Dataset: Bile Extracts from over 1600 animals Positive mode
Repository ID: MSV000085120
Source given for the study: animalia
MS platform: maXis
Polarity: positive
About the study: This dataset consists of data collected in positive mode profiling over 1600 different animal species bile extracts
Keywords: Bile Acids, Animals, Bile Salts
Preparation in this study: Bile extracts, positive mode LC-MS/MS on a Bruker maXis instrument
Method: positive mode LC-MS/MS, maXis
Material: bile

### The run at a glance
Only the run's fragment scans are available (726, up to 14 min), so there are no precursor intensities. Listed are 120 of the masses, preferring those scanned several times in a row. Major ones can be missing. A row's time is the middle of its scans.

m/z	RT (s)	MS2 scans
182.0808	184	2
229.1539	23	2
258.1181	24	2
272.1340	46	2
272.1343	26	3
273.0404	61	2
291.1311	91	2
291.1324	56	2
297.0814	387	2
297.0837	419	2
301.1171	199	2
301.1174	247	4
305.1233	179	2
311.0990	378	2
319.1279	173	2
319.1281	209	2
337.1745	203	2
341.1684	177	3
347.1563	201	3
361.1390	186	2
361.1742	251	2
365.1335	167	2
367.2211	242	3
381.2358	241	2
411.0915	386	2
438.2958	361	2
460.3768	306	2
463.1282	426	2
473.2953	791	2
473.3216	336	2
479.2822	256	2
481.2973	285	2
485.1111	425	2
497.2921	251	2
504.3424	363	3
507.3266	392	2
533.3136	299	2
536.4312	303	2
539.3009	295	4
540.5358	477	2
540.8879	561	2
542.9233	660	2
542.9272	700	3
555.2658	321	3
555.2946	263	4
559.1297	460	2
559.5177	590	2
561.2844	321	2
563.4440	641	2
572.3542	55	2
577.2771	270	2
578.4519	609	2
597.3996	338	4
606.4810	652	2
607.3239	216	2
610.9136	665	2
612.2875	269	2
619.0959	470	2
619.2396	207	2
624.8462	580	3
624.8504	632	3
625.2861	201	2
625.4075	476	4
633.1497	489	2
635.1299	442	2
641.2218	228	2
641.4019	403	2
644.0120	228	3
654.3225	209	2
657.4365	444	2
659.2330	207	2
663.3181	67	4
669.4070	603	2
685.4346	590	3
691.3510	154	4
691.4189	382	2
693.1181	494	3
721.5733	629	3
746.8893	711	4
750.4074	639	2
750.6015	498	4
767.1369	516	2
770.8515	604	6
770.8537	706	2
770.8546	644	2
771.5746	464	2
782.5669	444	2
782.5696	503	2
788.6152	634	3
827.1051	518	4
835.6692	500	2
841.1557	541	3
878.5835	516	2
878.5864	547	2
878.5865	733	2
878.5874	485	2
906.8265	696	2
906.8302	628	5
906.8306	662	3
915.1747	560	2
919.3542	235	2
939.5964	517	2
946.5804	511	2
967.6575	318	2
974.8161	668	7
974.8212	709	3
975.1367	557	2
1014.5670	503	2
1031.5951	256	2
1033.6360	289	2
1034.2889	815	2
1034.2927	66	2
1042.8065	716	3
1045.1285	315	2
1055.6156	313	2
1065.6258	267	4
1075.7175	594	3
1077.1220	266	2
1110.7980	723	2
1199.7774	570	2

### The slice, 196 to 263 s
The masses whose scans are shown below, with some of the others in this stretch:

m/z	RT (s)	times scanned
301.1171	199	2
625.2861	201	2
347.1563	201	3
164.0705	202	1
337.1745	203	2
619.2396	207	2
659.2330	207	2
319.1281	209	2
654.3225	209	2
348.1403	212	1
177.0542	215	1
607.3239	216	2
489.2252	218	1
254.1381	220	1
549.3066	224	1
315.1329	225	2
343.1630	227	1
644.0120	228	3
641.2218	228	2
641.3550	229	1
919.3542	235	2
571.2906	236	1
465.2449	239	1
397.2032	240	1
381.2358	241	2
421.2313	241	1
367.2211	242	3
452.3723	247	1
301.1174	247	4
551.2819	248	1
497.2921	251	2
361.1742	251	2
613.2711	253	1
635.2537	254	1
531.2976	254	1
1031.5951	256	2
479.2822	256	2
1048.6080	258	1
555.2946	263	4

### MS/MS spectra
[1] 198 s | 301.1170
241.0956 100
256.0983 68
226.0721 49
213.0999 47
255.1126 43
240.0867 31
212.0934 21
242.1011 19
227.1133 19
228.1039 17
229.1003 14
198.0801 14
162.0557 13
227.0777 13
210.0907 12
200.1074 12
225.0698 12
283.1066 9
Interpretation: C16H17N2O4+; most likely C16H16N2O4 as [M+H]+. No structure assigned. Estimated probability 0.74.
Annotated peaks:
- 283.1066 = C16H15N2O3+ (loss of H2O)
- 256.0983 = C15H14NO3+ (loss of CH3NO)
- 255.1126 = C15H15N2O2+ (loss of CH2O2)
- 241.0956 = C14H13N2O2+ (loss of C2H4O2)
- 210.0907 = C14H12NO+ (loss of C2H5NO3)
- 200.1074 = C13H14NO+
- 162.0557 = C9H8NO2+

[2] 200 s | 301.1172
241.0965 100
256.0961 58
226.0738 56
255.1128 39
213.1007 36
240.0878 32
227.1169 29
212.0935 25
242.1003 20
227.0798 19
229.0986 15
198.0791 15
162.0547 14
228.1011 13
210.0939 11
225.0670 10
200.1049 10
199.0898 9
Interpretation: Ion formula C16H17N2O4+; adduct and structure open. Estimated probability 0.91.
Annotated peaks:
- 256.0961 = C15H14NO3+ (loss of CH3NO)
- 255.1128 = C15H15N2O2+ (loss of CH2O2)
- 241.0965 = C14H13N2O2+ (loss of C2H4O2)
- 229.0986 = C13H13N2O2+ (loss of C3H4O2)
- 228.1011 = C14H14NO2+ (loss of C2H3NO2)
- 227.1169 = C14H15N2O+ (loss of C2H2O3)
- 225.0670 = C13H9N2O2+ (loss of C3H8O2)
- 213.1007 = C13H13N2O+ (loss of C3H4O3)
- 162.0547 = C9H8NO2+

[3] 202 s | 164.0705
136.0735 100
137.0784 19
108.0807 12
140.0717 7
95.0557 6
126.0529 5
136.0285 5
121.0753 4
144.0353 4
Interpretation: Tentative composition C9H10NO2+. A better scan would help confirm this.

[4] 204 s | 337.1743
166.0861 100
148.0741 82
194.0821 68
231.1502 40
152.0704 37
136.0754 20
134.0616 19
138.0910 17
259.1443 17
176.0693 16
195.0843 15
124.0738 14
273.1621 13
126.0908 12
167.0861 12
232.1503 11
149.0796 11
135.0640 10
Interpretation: No annotation.

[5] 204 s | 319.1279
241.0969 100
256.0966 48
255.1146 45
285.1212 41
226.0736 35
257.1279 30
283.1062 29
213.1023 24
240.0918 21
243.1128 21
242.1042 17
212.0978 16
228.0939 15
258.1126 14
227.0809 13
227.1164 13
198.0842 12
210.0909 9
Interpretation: C16H19N2O5+; most likely C16H18N2O5 as [M+H]+. No structure assigned. Estimated probability 0.92.
Annotated peaks:
- 283.1062 = C16H15N2O3+ (loss of 2 H2O)
- 258.1126 = C15H16NO3+ (loss of CH3NO2)
- 257.1279 = C15H17N2O2+ (loss of CH2O3)
- 256.0966 = C15H14NO3+ (loss of CH5NO2)
- 243.1128 = C14H15N2O2+ (loss of C2H4O3)
- 241.0969 = C14H13N2O2+ (loss of C2H6O3)
- 227.1164 = C14H15N2O+ (loss of C2H4O4)
- 227.0809 = C13H11N2O2+ (loss of C3H8O3)
- 213.1023 = C13H13N2O+
- 210.0909 = C14H12NO+

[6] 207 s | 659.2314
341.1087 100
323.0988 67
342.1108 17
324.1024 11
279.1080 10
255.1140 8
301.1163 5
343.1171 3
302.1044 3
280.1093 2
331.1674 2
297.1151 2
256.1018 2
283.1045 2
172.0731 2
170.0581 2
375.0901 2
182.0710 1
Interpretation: Comes out with scan 5, and the two masses fit one molecule, C16H18N2O5, as [M+H]+ there and [2M+Na]+ here. So this ion is probably C32H36N4NaO10+.

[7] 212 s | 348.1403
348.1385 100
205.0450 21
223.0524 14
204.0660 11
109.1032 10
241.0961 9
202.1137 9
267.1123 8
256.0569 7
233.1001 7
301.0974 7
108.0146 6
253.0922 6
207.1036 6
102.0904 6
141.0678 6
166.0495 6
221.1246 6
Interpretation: Unassigned.

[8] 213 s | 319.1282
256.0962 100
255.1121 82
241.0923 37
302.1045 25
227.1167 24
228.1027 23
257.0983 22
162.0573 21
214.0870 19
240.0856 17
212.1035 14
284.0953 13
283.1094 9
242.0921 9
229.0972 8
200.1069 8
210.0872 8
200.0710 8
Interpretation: C16H19N2O5+; most likely C16H18N2O5 as [M+H]+. No structure assigned. Estimated probability 0.91.
Annotated peaks:
- 283.1094 = C16H15N2O3+ (loss of 2 H2O)
- 256.0962 = C15H14NO3+ (loss of CH5NO2)
- 255.1121 = C15H15N2O2+ (loss of CH2O2 + H2O)
- 240.0856 = C11H14NO5+ (loss of C5H5N)
- 229.0972 = C13H13N2O2+ (loss of C3H6O3)
- 228.1027 = C14H14NO2+ (loss of C2H5NO3)
- 227.1167 = C14H15N2O+ (loss of C2H4O4)
- 214.0870 = C13H12NO2+
- 200.1069 = C13H14NO+
- 200.0710 = C12H10NO2+

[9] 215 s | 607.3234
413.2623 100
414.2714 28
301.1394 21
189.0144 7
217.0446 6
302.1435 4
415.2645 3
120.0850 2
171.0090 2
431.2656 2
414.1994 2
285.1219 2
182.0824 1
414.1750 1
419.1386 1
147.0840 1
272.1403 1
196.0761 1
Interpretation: Tentative composition C34H48NaO8+. Estimated probability 0.73.
Annotated peaks:
- 413.2623 = C24H38NaO4+
- 301.1394 = C16H22NaO4+
- 189.0144 = C8H6NaO4+

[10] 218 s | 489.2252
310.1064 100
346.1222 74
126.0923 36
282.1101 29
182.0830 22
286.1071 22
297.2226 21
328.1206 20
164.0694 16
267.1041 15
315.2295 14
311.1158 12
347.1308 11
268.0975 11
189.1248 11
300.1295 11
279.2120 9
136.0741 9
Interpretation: Tentative composition C25H38NaO6S+. Another ion of the same compound would help confirm this.

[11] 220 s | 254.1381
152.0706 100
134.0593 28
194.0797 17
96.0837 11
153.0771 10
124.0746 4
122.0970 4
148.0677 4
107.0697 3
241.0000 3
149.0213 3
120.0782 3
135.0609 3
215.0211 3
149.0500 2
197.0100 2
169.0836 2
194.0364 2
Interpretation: C13H20NO4+; most likely C13H19NO4 as [M+H]+. No structure assigned. Estimated probability 0.90.
Annotated peaks:
- 194.0797 = C10H12NO3+ (loss of C3H8O)
- 152.0706 = C8H10NO2+
- 134.0593 = C8H8NO+
- 124.0746 = C7H10NO+

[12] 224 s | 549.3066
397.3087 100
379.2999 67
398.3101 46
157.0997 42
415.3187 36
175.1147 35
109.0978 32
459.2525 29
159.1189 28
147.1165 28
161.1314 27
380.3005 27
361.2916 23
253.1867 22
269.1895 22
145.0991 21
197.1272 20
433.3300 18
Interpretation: Tentative composition C27H49O9S+.

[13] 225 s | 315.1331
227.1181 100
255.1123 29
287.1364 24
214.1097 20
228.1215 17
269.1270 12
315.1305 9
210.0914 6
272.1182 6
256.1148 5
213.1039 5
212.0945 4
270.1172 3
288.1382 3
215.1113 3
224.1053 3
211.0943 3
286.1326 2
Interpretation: C17H19N2O4+; most likely C17H18N2O4 as [M+H]+. No structure assigned. Estimated probability 0.93.
Annotated peaks:
- 315.1305 = precursor
- 287.1364 = C16H19N2O3+ (loss of CO)
- 269.1270 = C16H17N2O2+ (loss of CH2O2)
- 255.1123 = C15H15N2O2+ (loss of C2H4O2)
- 227.1181 = C14H15N2O+ (loss of C3H4O3)
- 210.0914 = C14H12NO+
Chance of each structure for C17H18N2O4 [M+H]+:
- C=CC1=C(C)C(=O)NC1=Cc1[nH]c(C=O)c(CCC(=O)O)c1C 0.18
- C=CC1=C(C)C(=Cc2[nH]c(C=O)c(CCC(=O)O)c2C)NC1=O 0.09
- none of these 0.73

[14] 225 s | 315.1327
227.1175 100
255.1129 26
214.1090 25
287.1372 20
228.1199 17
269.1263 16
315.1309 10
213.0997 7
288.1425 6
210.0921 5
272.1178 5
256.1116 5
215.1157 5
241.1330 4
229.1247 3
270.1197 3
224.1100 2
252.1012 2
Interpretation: C17H19N2O4+; most likely C17H18N2O4 as [M+H]+. No structure assigned. Estimated probability 0.92.
Annotated peaks:
- 315.1309 = precursor
- 287.1372 = C16H19N2O3+ (loss of CO)
- 269.1263 = C16H17N2O2+ (loss of CH2O2)
- 255.1129 = C15H15N2O2+ (loss of C2H4O2)
- 227.1175 = C14H15N2O+ (loss of C3H4O3)
- 210.0921 = C14H12NO+
Chance of each structure for C17H18N2O4 [M+H]+:
- C=CC1=C(C)C(=O)NC1=Cc1[nH]c(C=O)c(CCC(=O)O)c1C 0.18
- C=CC1=C(C)C(=Cc2[nH]c(C=O)c(CCC(=O)O)c2C)NC1=O 0.09
- none of these 0.73

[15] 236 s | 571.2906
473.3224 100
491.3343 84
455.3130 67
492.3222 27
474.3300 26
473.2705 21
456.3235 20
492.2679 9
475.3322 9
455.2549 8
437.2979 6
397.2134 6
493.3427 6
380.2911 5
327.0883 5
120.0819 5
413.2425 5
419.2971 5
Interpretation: C27H48NaO9S+; most likely C27H48O9S as [M+Na]+. No structure assigned. Estimated probability 0.92. Class: Steroids and steroid derivatives.
Annotated peaks:
- 491.3343 = C27H48NaO6+ (loss of SO3)
- 473.3224 = C27H46NaO5+ (loss of H2O4S)
- 455.3130 = C24H48NaO4S+
- 327.0883 = C13H20NaO6S+

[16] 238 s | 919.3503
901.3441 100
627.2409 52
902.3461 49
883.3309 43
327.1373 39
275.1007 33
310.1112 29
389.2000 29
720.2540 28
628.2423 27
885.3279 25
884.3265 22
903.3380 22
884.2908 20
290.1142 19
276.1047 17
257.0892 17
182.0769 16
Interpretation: Losses from the precursor: H2O to 901.3441, 2 H2O to 883.3309.

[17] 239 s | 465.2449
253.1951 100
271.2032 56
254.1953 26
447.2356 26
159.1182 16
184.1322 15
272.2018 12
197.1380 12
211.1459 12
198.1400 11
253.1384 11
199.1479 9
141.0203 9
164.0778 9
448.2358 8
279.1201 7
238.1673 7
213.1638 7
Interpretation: Tentative composition C25H37O8+. Estimated probability 0.80.
Annotated peaks:
- 447.2356 = C25H35O7+ (loss of H2O)
- 279.1201 = C15H19O5+
- 271.2032 = C19H27O+
- 253.1951 = C19H25+
- 213.1638 = C16H21+
- 199.1479 = C15H19+

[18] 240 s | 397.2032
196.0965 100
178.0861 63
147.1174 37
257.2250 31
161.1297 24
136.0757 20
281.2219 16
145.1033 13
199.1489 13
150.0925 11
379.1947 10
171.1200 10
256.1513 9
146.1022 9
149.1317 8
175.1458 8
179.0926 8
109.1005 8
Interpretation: Ion formula C21H33O5S+; adduct and structure open. A better scan would help confirm this. Some main peaks are unassigned, so the spectrum may be mixed.

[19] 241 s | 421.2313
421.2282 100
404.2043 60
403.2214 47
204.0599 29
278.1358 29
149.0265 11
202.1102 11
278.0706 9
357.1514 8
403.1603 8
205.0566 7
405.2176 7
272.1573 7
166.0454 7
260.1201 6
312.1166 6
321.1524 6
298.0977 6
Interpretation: Tentative composition C18H39NaO7P+. A better scan would help confirm this.

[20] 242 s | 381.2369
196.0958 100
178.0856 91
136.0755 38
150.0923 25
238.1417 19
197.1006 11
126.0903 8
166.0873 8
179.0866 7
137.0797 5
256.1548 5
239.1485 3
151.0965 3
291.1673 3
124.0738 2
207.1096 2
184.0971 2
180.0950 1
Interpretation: By mass alone: 166.0873 C9H12NO2+, 150.0923 C9H12NO+.

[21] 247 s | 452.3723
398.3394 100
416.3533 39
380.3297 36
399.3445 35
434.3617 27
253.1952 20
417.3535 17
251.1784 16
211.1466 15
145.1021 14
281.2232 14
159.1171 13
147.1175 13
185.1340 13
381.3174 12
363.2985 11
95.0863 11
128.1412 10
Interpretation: Tentative composition C27H50NO4+. A better scan would help confirm this. Estimated probability 0.76.
Annotated peaks:
- 434.3617 = C27H48NO3+ (loss of H2O)
- 416.3533 = C27H46NO2+ (loss of 2 H2O)
- 398.3394 = C27H44NO+ (loss of 3 H2O)
- 381.3174 = C27H41O+
- 380.3297 = C27H42N+
- 211.1466 = C16H19+
- 159.1171 = C12H15+
- 147.1175 = C11H15+
- 145.1021 = C11H13+
- 95.0863 = C7H11+

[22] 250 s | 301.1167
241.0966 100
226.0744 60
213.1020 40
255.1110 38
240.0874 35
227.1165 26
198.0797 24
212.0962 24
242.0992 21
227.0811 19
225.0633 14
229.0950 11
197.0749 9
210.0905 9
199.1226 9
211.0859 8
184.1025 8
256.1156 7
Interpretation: C16H17N2O4+; most likely C16H16N2O4 as [M+H]+. No structure assigned. Estimated probability 0.77.
Annotated peaks:
- 255.1110 = C15H15N2O2+ (loss of CH2O2)
- 241.0966 = C14H13N2O2+ (loss of C2H4O2)
- 229.0950 = C13H13N2O2+ (loss of C3H4O2)
- 227.1165 = C14H15N2O+ (loss of C2H2O3)
- 227.0811 = C13H11N2O2+ (loss of C3H6O2)
- 213.1020 = C13H13N2O+ (loss of C3H4O3)
- 211.0859 = C13H11N2O+ (loss of C3H6O3)
- 210.0905 = C14H12NO+ (loss of C2H5NO3)
- 199.1226 = C13H15N2+

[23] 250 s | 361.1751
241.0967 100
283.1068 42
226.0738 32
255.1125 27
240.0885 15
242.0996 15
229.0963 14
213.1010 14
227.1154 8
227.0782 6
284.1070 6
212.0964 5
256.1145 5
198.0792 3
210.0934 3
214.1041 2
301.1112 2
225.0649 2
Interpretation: C19H25N2O5+; most likely C19H24N2O5 as [M+H]+. No structure assigned. Estimated probability 0.92.
Annotated peaks:
- 283.1068 = C16H15N2O3+
- 255.1125 = C15H15N2O2+
- 241.0967 = C14H13N2O2+
- 229.0963 = C13H13N2O2+
- 213.1010 = C13H13N2O+

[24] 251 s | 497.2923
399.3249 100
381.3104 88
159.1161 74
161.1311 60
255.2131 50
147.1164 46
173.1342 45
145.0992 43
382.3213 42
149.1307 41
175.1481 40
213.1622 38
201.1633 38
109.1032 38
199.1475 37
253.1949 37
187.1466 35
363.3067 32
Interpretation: 5b-Cyprinol sulfate, CC(CCCC(CO)COS(=O)(=O)O)C1CCC2C3C(O)CC4CC(O)CCC4(C)C3CC(O)C12C or a close isomer (C27H48O8S, [M+H-2H2O]+). Estimated probability 0.93. Class: Steroids and steroid derivatives.
Annotated peaks:
- 399.3249 = C27H43O2+ (loss of H2O4S)
- 363.3067 = C24H43S+
- 255.2131 = C16H31S+
- 253.1949 = C19H25+
- 213.1622 = C16H21+
- 201.1633 = C15H21+
- 199.1475 = C15H19+
- 187.1466 = C14H19+
- 175.1481 = C13H19+
- 173.1342 = C10H21S+
- 161.1311 = C12H17+
- 159.1161 = C12H15+
- 147.1164 = C11H15+
Chance of each structure for C27H48O8S [M+H-2H2O]+:
- CC(CCCC(C)(O)COS(=O)(=O)O)C1CCC2C3C(O)CC4CC(O)CCC4(C)C3CC(O)C12C 0.07
- 5b-Cyprinol sulfate, CC(CCCC(CO)COS(=O)(=O)O)C1CCC2C3C(O)CC4CC(O)CCC4(C)C3CC(O)C12C 0.07
- none of these 0.86

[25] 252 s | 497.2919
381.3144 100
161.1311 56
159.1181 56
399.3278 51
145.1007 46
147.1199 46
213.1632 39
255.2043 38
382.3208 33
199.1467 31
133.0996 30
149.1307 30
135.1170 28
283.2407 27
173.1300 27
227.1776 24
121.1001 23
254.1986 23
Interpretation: Ion formula C27H45O6S+; adduct and structure open. Estimated probability 1.00. Class: Steroids and steroid derivatives.
Annotated peaks:
- 399.3278 = C27H43O2+ (loss of H2O4S)
- 283.2407 = C21H31+
- 227.1776 = C17H23+
- 213.1632 = C16H21+
- 199.1467 = C15H19+
- 161.1311 = C12H17+
- 147.1199 = C8H19S+
- 145.1007 = C11H13+
- 135.1170 = C10H15+
- 121.1001 = C9H13+

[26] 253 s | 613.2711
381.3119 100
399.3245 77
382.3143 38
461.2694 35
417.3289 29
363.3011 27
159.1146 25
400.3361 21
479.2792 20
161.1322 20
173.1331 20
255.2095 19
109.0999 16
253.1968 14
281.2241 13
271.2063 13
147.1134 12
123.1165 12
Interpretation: C27H49O11S2+; most likely C27H48O11S2 as [M+H]+. No structure assigned. Some main peaks are unassigned, so the spectrum may be mixed.

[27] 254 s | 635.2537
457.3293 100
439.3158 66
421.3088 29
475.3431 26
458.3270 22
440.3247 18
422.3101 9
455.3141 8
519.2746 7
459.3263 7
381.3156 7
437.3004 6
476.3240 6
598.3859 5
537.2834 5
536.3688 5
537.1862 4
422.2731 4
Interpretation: Appears at about the same time as scan 26, and together they fit one molecule, C27H48O11S2, as [M+H]+ there and [M+Na]+ here. So this ion is probably C27H48NaO11S2+.

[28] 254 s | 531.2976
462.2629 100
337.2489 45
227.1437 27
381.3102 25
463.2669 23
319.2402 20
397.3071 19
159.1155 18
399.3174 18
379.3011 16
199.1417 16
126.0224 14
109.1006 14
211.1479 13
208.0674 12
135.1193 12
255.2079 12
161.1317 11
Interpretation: C27H47O8S+; most likely C27H46O8S as [M+H]+. No structure assigned. A better scan would help confirm this. Estimated probability 0.71.
Annotated peaks:
- 379.3011 = C24H43OS+
- 319.2402 = C24H31+
- 227.1437 = C16H19O+
- 211.1479 = C16H19+
- 161.1317 = C12H17+
- 159.1155 = C12H15+
- 109.1006 = C8H13+

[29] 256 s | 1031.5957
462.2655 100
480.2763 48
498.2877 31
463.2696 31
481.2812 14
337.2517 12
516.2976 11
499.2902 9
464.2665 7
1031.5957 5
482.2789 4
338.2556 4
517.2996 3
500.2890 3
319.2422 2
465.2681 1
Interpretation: Ion formula C52H91N2O14S2+; adduct and structure open. Estimated probability 1.00.

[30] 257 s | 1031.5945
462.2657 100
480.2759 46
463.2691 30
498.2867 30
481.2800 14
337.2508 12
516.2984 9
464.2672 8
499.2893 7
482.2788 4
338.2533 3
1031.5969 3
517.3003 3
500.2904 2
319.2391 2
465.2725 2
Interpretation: Ion formula C52H91N2O14S2+; adduct and structure open. Estimated probability 1.00. Class: Steroids and steroid derivatives.

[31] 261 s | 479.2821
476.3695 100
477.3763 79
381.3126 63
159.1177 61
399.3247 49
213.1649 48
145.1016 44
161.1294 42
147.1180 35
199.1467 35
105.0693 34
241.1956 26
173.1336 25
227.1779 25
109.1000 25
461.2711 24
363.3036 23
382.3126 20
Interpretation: Tentative composition C27H43O5S+. A better scan would help confirm this. Estimated probability 0.73.
Annotated peaks:
- 461.2711 = C27H41O4S+ (loss of H2O)
- 399.3247 = C27H43O2+ (loss of SO3)
- 381.3126 = C27H41O+ (loss of H2O4S)
- 241.1956 = C18H25+
- 227.1779 = C17H23+
- 213.1649 = C16H21+
- 199.1467 = C15H19+
- 173.1336 = C13H17+
- 159.1177 = C12H15+
- 145.1016 = C11H13+
- 109.1000 = C8H13+
- 105.0693 = C8H9+

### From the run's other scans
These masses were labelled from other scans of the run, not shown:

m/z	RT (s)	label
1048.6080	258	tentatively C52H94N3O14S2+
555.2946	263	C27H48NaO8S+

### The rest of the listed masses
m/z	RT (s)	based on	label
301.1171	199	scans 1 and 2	probably C16H16N2O4 [M+H]+
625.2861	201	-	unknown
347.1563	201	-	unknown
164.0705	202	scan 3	tentatively C9H10NO2+
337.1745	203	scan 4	unknown
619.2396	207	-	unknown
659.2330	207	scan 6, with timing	probably [2M+Na]+ of the molecule that gives 319.1281 (C16H18N2O5)
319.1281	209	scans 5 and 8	probably C16H18N2O5 [M+H]+
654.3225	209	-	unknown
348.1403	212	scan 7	unknown
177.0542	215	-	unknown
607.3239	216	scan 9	tentatively C34H48NaO8+
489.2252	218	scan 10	tentatively C25H38NaO6S+
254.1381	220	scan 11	probably C13H19NO4 [M+H]+
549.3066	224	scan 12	tentatively C27H49O9S+
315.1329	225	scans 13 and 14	probably C17H18N2O4 [M+H]+
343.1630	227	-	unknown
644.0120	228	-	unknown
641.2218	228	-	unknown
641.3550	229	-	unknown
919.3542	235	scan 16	unknown
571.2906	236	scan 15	probably C27H48O9S [M+Na]+
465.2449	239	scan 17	tentatively C25H37O8+
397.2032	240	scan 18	probably C21H33O5S+ (the spectrum may be mixed)
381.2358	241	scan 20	unknown
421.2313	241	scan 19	tentatively C18H39NaO7P+
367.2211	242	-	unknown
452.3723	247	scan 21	tentatively C27H50NO4+
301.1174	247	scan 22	probably C16H16N2O4 [M+H]+
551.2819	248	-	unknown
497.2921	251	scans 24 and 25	5b-Cyprinol sulfate or an isomer, C27H48O8S [M+H-2H2O]+
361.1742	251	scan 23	probably C19H24N2O5 [M+H]+
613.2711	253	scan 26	probably C27H48O11S2 [M+H]+ (the spectrum may be mixed)
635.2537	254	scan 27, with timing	probably [M+Na]+ of the molecule that gives 613.2711 (C27H48O11S2)
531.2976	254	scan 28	probably C27H46O8S [M+H]+
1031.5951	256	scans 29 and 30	C52H91N2O14S2+
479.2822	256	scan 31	tentatively C27H43O5S+

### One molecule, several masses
- At 209 s, 2 masses probably come from one molecule, C16H18N2O5: 319.1281 [M+H]+ and 659.2330 [2M+Na]+.
- At 253 s, 2 masses probably come from one molecule, C27H48O11S2: 613.2711 [M+H]+ and 635.2537 [M+Na]+.